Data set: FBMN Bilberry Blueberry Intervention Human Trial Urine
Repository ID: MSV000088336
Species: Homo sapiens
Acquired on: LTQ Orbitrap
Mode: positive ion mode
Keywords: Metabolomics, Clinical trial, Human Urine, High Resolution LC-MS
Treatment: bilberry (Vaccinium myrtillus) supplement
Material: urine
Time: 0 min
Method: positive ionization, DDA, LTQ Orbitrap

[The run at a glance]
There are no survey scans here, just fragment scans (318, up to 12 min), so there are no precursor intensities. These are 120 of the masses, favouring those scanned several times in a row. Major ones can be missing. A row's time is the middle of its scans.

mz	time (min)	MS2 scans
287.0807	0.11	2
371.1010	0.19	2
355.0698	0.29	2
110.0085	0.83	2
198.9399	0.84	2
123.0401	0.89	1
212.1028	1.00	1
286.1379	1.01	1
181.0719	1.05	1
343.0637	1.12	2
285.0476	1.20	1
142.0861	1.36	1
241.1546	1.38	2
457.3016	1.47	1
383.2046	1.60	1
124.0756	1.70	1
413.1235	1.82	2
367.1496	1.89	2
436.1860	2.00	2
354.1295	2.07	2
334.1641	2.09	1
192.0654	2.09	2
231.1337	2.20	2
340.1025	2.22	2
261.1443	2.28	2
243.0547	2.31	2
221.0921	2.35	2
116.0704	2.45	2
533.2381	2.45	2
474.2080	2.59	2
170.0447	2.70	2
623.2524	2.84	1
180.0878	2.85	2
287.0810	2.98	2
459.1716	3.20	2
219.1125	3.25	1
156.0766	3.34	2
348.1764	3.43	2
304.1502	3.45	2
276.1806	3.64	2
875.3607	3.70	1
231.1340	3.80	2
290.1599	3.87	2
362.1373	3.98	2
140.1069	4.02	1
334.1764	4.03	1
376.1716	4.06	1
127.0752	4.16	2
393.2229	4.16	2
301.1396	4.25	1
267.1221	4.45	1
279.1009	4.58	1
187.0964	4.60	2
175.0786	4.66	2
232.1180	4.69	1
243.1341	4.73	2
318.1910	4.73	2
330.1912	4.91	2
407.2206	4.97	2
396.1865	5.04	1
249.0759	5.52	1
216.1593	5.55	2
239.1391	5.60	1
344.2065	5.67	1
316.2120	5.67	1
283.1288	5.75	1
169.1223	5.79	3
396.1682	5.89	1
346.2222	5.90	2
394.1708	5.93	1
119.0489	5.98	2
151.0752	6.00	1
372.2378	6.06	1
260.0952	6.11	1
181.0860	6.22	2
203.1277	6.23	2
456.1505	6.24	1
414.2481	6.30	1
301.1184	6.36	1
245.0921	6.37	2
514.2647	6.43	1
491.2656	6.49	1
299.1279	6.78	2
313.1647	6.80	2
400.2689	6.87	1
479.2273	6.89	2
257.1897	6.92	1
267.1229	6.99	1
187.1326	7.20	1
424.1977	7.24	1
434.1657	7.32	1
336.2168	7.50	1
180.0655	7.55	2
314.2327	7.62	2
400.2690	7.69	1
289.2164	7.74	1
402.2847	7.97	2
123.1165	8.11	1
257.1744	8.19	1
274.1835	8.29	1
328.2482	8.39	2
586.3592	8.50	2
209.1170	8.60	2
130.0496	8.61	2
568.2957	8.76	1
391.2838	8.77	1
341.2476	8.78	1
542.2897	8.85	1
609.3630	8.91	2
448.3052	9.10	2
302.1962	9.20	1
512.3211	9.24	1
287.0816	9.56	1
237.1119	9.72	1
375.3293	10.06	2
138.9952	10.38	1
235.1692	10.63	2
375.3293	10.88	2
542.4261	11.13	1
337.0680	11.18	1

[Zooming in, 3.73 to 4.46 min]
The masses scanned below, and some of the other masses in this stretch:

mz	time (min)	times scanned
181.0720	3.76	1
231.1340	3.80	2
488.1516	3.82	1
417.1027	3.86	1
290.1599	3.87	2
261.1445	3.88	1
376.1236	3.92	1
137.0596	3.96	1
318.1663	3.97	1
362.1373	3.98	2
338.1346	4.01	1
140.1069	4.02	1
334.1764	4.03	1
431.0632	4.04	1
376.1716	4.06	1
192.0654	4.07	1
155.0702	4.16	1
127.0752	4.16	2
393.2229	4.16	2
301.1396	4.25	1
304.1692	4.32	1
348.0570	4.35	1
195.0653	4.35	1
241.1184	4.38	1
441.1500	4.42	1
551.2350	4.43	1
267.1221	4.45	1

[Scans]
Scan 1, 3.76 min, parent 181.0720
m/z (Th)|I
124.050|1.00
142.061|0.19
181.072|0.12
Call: Assigned ions: 142.061 C5H8N3O2+, 124.050 C5H6N3O+. C7H9N4O2+; most likely C7H8N4O2 as [M+H]+. No structure assigned.
Possible structures for C7H8N4O2 [M+H]+ (probability): Theophylline, Cn1c(=O)c2[nH]cnc2n(C)c1=O (0.32); Paraxanthine, Cn1c(O)nc2ncn(C)c2c1=O (0.14); Cn1c2ncnc-2c(O)n(C)c1=O (0.08); other (0.46)

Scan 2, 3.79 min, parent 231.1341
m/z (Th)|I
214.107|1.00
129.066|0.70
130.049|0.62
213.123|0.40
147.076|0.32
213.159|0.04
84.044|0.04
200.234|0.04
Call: C10H19N2O4+; most likely C10H18N2O4 as [M+H]+. No structure assigned. Likely class: Carboxylic acids and derivatives.

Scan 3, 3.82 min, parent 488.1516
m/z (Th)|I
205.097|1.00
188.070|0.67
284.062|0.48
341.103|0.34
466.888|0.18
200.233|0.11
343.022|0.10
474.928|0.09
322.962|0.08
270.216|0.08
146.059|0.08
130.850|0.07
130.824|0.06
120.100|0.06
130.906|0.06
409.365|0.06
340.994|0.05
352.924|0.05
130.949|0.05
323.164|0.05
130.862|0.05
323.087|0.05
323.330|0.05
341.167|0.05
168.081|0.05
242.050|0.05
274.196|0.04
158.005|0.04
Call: Candidate ion formulas, none certain: C20H30N3O7S2+, score 0.12. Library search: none.

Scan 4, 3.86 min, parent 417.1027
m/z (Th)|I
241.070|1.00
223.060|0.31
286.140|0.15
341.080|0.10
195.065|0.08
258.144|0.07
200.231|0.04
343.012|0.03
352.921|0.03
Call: Precursor loses C6H8O6 to 241.070. C17H21O12+; most likely C17H20O12 as [M+H]+. No structure assigned. This scan alone may not settle the call.

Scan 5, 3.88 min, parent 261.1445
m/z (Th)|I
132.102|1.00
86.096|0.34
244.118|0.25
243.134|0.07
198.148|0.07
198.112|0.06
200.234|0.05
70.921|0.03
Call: Precursor loses NH3 to 244.118, C5H7NO3 to 132.102. Assigned ions: 244.118 C11H18NO5+, 243.134 C11H19N2O4+, 132.102 C6H14NO2+, 86.096 C5H12N+. Tentatively 2-[[(4S)-4-amino-4-carboxybutanoyl]amino]hexanoic acid, CCCCC(NC(=O)CCC(N)C(=O)O)C(=O)O or a related isomer (C11H20N2O5, [M+H]+).

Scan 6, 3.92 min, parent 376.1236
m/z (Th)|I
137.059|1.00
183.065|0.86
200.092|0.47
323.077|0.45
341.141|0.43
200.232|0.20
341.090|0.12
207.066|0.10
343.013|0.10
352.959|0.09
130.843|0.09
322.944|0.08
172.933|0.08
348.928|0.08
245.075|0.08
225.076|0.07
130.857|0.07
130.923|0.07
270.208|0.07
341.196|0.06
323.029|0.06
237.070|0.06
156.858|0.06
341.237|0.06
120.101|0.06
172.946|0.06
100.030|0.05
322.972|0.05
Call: Precursor loses C6H8O6 to 200.092. No confident formula. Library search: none.

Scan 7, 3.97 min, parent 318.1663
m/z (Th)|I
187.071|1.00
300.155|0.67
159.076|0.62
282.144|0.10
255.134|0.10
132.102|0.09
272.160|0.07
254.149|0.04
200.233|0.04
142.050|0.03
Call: C13H24N3O6+; most likely C13H23N3O6 as [M+H]+. No structure assigned.

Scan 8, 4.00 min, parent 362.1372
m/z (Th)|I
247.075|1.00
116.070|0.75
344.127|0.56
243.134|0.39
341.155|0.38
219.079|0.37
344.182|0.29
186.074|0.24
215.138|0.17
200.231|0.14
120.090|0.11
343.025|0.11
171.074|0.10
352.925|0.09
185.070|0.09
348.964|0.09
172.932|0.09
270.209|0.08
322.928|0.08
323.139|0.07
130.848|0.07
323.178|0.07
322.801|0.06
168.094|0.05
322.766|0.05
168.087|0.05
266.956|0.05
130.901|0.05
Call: Precursor loses H2O to 344.127. Best ion formula, uncertain: C14H24N3O6S+.
Possible structures for C14H23N3O6S [M+H]+ (probability): Asp-Met-Pro, CSCCC(NC(=O)C(N)CC(=O)O)C(=O)N1CCCC1C(=O)O (0.08); Met-Asp-Pro, CSCCC(N)C(=O)NC(CC(=O)O)C(=O)N1CCCC1C(=O)O (0.06); other (0.86)

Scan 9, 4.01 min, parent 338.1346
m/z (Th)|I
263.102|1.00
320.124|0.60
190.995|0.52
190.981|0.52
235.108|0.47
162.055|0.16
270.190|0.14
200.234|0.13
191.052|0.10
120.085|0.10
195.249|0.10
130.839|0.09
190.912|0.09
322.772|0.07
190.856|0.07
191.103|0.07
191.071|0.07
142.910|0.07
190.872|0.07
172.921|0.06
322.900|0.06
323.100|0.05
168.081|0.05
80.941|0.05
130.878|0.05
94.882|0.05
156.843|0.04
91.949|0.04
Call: Precursor loses H2O to 320.124, C2H5NO2 to 263.102. C15H20N3O6+; most likely C15H19N3O6 as [M+H]+. No structure assigned.
Possible structures for C15H19N3O6 [M+H]+ (probability): Asp-Phe-Gly, NC(CC(=O)O)C(=O)NC(Cc1ccccc1)C(=O)NCC(=O)O (0.16); Phe-Asp-Gly, NC(Cc1ccccc1)C(=O)NC(CC(=O)O)C(=O)NCC(=O)O (0.12); O=C(O)CNC(=O)CCCCC(=O)NCc1ccc([N+](=O)[O-])cc1 (in silico) (0.05); other (0.67)

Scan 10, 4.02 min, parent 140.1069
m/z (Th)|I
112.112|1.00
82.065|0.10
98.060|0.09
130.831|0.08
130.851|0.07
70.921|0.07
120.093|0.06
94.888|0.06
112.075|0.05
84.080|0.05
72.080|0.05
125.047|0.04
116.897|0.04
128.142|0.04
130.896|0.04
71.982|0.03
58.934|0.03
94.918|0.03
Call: Composition C8H14NO+; not identified further.

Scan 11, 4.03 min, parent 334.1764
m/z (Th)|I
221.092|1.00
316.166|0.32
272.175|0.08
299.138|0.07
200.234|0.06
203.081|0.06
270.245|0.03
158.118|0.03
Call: Precursor loses H2O to 316.166. Best ion formula, uncertain: C17H24N3O4+.

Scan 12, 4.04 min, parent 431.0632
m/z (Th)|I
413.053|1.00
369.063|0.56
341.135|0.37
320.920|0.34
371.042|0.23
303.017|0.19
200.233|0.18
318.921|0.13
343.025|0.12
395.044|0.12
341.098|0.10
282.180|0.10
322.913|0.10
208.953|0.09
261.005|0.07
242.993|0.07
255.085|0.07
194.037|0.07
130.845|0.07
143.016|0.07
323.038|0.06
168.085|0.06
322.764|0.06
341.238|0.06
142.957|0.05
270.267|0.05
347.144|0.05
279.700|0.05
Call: Precursor loses H2O to 413.053, C2H4O2 to 371.042. No confident formula. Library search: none.

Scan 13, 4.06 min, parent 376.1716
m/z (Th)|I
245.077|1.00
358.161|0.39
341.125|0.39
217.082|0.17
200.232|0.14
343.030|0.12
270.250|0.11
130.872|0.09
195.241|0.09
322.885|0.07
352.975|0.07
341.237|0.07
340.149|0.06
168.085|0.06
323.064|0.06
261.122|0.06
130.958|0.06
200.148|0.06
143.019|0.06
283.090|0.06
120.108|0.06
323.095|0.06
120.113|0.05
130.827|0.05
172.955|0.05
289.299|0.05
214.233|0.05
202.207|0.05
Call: Precursor loses H2O to 358.161. No confident formula. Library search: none.

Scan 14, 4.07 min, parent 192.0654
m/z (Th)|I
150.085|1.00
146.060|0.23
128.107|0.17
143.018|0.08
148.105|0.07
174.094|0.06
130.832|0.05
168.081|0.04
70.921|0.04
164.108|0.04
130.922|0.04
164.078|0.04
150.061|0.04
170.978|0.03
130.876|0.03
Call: Precursor loses CH2O2 to 146.060. Best ion formula, uncertain: C10H10NO3+. Much of the strong signal is not assigned to this ion.

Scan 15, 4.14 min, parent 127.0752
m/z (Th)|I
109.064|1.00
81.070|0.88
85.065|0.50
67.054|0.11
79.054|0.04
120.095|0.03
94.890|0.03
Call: C7H11O2+; most likely C7H10O2 as [M+H]+. No structure assigned.
Possible structures for C7H10O2 [M+H]+ (probability): CC1CC(C)C(=O)C1=O (0.30); 1-Cyclohexene-1-carboxylic acid, O=C(O)C1=CCCCC1 (0.11); 3,4-Dimethyl-1,2-cyclopentanedione, CC1CC(=O)C(=O)C1C (0.05); 3-Methyl-1,2-cyclohexanedione, CC1CCCC(=O)C1=O (0.05); 3,3-dimethylcyclopentane-1,2-dione, CC1(C)CCC(=O)C1=O (0.03); other (0.46)

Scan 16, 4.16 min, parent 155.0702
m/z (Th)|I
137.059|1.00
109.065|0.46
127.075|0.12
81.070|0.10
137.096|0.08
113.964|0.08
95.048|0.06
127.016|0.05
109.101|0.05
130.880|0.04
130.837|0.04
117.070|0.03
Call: Precursor loses H2O to 137.059, CO to 127.075, CH2O2 to 109.065, C2H2O3 to 81.070. Peaks explained: 137.059 C8H9O2+, 127.075 C7H11O2+, 109.065 C7H9O+, 81.070 C6H9+. C8H11O3+; most likely C8H10O3 as [M+H]+. No structure assigned.

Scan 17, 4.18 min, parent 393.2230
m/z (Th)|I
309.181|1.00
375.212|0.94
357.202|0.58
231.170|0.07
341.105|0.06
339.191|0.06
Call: Assigned ions: 375.212 C17H31N2O7+, 309.181 C16H25N2O4+. C17H33N2O8+; most likely C17H32N2O8 as [M+H]+. No structure assigned.

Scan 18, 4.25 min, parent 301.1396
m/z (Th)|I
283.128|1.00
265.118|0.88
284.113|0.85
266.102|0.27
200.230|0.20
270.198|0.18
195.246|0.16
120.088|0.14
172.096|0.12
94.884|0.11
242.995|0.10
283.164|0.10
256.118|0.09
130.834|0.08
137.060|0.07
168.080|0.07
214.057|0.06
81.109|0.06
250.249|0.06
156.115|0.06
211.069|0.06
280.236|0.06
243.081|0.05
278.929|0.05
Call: Precursor loses NH3 to 284.113, H2O to 283.128, H2O + NH3 to 266.102, 2 H2O to 265.118. Assigned ions: 283.128 C13H19N2O5+, 265.118 C13H17N2O4+. Best ion formula, uncertain: C13H21N2O6+.

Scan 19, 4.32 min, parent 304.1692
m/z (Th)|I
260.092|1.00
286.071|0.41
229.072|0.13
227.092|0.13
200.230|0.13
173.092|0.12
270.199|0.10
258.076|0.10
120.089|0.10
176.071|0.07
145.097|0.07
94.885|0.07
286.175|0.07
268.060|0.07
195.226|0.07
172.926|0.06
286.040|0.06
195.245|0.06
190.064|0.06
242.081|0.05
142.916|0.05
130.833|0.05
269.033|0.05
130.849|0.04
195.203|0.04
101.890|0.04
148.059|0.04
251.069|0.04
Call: No confident formula. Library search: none.

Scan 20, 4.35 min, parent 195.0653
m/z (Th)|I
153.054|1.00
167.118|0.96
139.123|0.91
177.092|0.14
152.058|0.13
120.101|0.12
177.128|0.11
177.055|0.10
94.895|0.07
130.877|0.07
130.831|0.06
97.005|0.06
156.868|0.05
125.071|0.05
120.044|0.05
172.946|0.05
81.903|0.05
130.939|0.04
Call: Precursor loses C2H2O to 153.054. Composition C10H11O4+; not identified further. This scan alone may not settle the call. Much of the strong signal is not assigned to this ion.

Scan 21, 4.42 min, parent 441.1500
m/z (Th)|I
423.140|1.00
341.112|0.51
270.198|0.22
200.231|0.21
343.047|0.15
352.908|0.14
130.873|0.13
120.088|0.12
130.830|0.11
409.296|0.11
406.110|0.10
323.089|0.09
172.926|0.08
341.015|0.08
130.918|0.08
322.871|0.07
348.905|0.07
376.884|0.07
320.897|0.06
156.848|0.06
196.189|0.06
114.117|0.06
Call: Precursor loses H2O to 423.140. Candidate ion formulas, none certain: C19H25N2O10+, score 0.47. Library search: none.

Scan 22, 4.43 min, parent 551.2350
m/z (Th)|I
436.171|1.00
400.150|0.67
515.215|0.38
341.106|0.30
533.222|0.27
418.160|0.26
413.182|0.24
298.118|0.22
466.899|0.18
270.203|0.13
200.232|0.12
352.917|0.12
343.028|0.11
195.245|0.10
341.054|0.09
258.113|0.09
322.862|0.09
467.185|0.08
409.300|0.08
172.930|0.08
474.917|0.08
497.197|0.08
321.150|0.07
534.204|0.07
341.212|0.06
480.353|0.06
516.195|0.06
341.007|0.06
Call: Precursor loses H2O to 533.222, 2 H2O to 515.215. No confident formula. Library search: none.

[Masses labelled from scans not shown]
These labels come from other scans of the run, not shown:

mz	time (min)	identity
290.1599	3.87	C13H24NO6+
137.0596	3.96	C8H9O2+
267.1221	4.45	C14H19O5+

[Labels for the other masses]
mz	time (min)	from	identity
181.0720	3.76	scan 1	probably C7H8N4O2 [M+H]+
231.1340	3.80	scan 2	probably C10H18N2O4 [M+H]+
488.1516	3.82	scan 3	unassigned
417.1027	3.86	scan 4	probably C17H20O12 [M+H]+
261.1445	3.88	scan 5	tentatively 2-[[(4S)-4-amino-4-carboxybutanoyl]amino]hexanoic acid or an isomer, C11H20N2O5 [M+H]+
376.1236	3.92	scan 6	unassigned
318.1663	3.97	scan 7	probably C13H23N3O6 [M+H]+
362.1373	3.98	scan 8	tentatively C14H24N3O6S+
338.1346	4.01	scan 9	probably C15H19N3O6 [M+H]+
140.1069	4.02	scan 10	C8H14NO+
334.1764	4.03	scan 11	tentatively C17H24N3O4+
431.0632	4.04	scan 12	unassigned
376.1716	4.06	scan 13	unassigned
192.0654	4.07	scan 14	tentatively C10H10NO3+ (the spectrum may be mixed)
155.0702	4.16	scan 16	probably C8H10O3 [M+H]+
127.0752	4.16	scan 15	probably C7H10O2 [M+H]+
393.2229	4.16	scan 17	probably C17H32N2O8 [M+H]+
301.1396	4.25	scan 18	tentatively C13H21N2O6+
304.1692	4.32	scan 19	unassigned
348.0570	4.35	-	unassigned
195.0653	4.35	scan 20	probably C10H11O4+ (the spectrum may be mixed)
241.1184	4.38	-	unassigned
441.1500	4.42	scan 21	unassigned
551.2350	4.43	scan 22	unassigned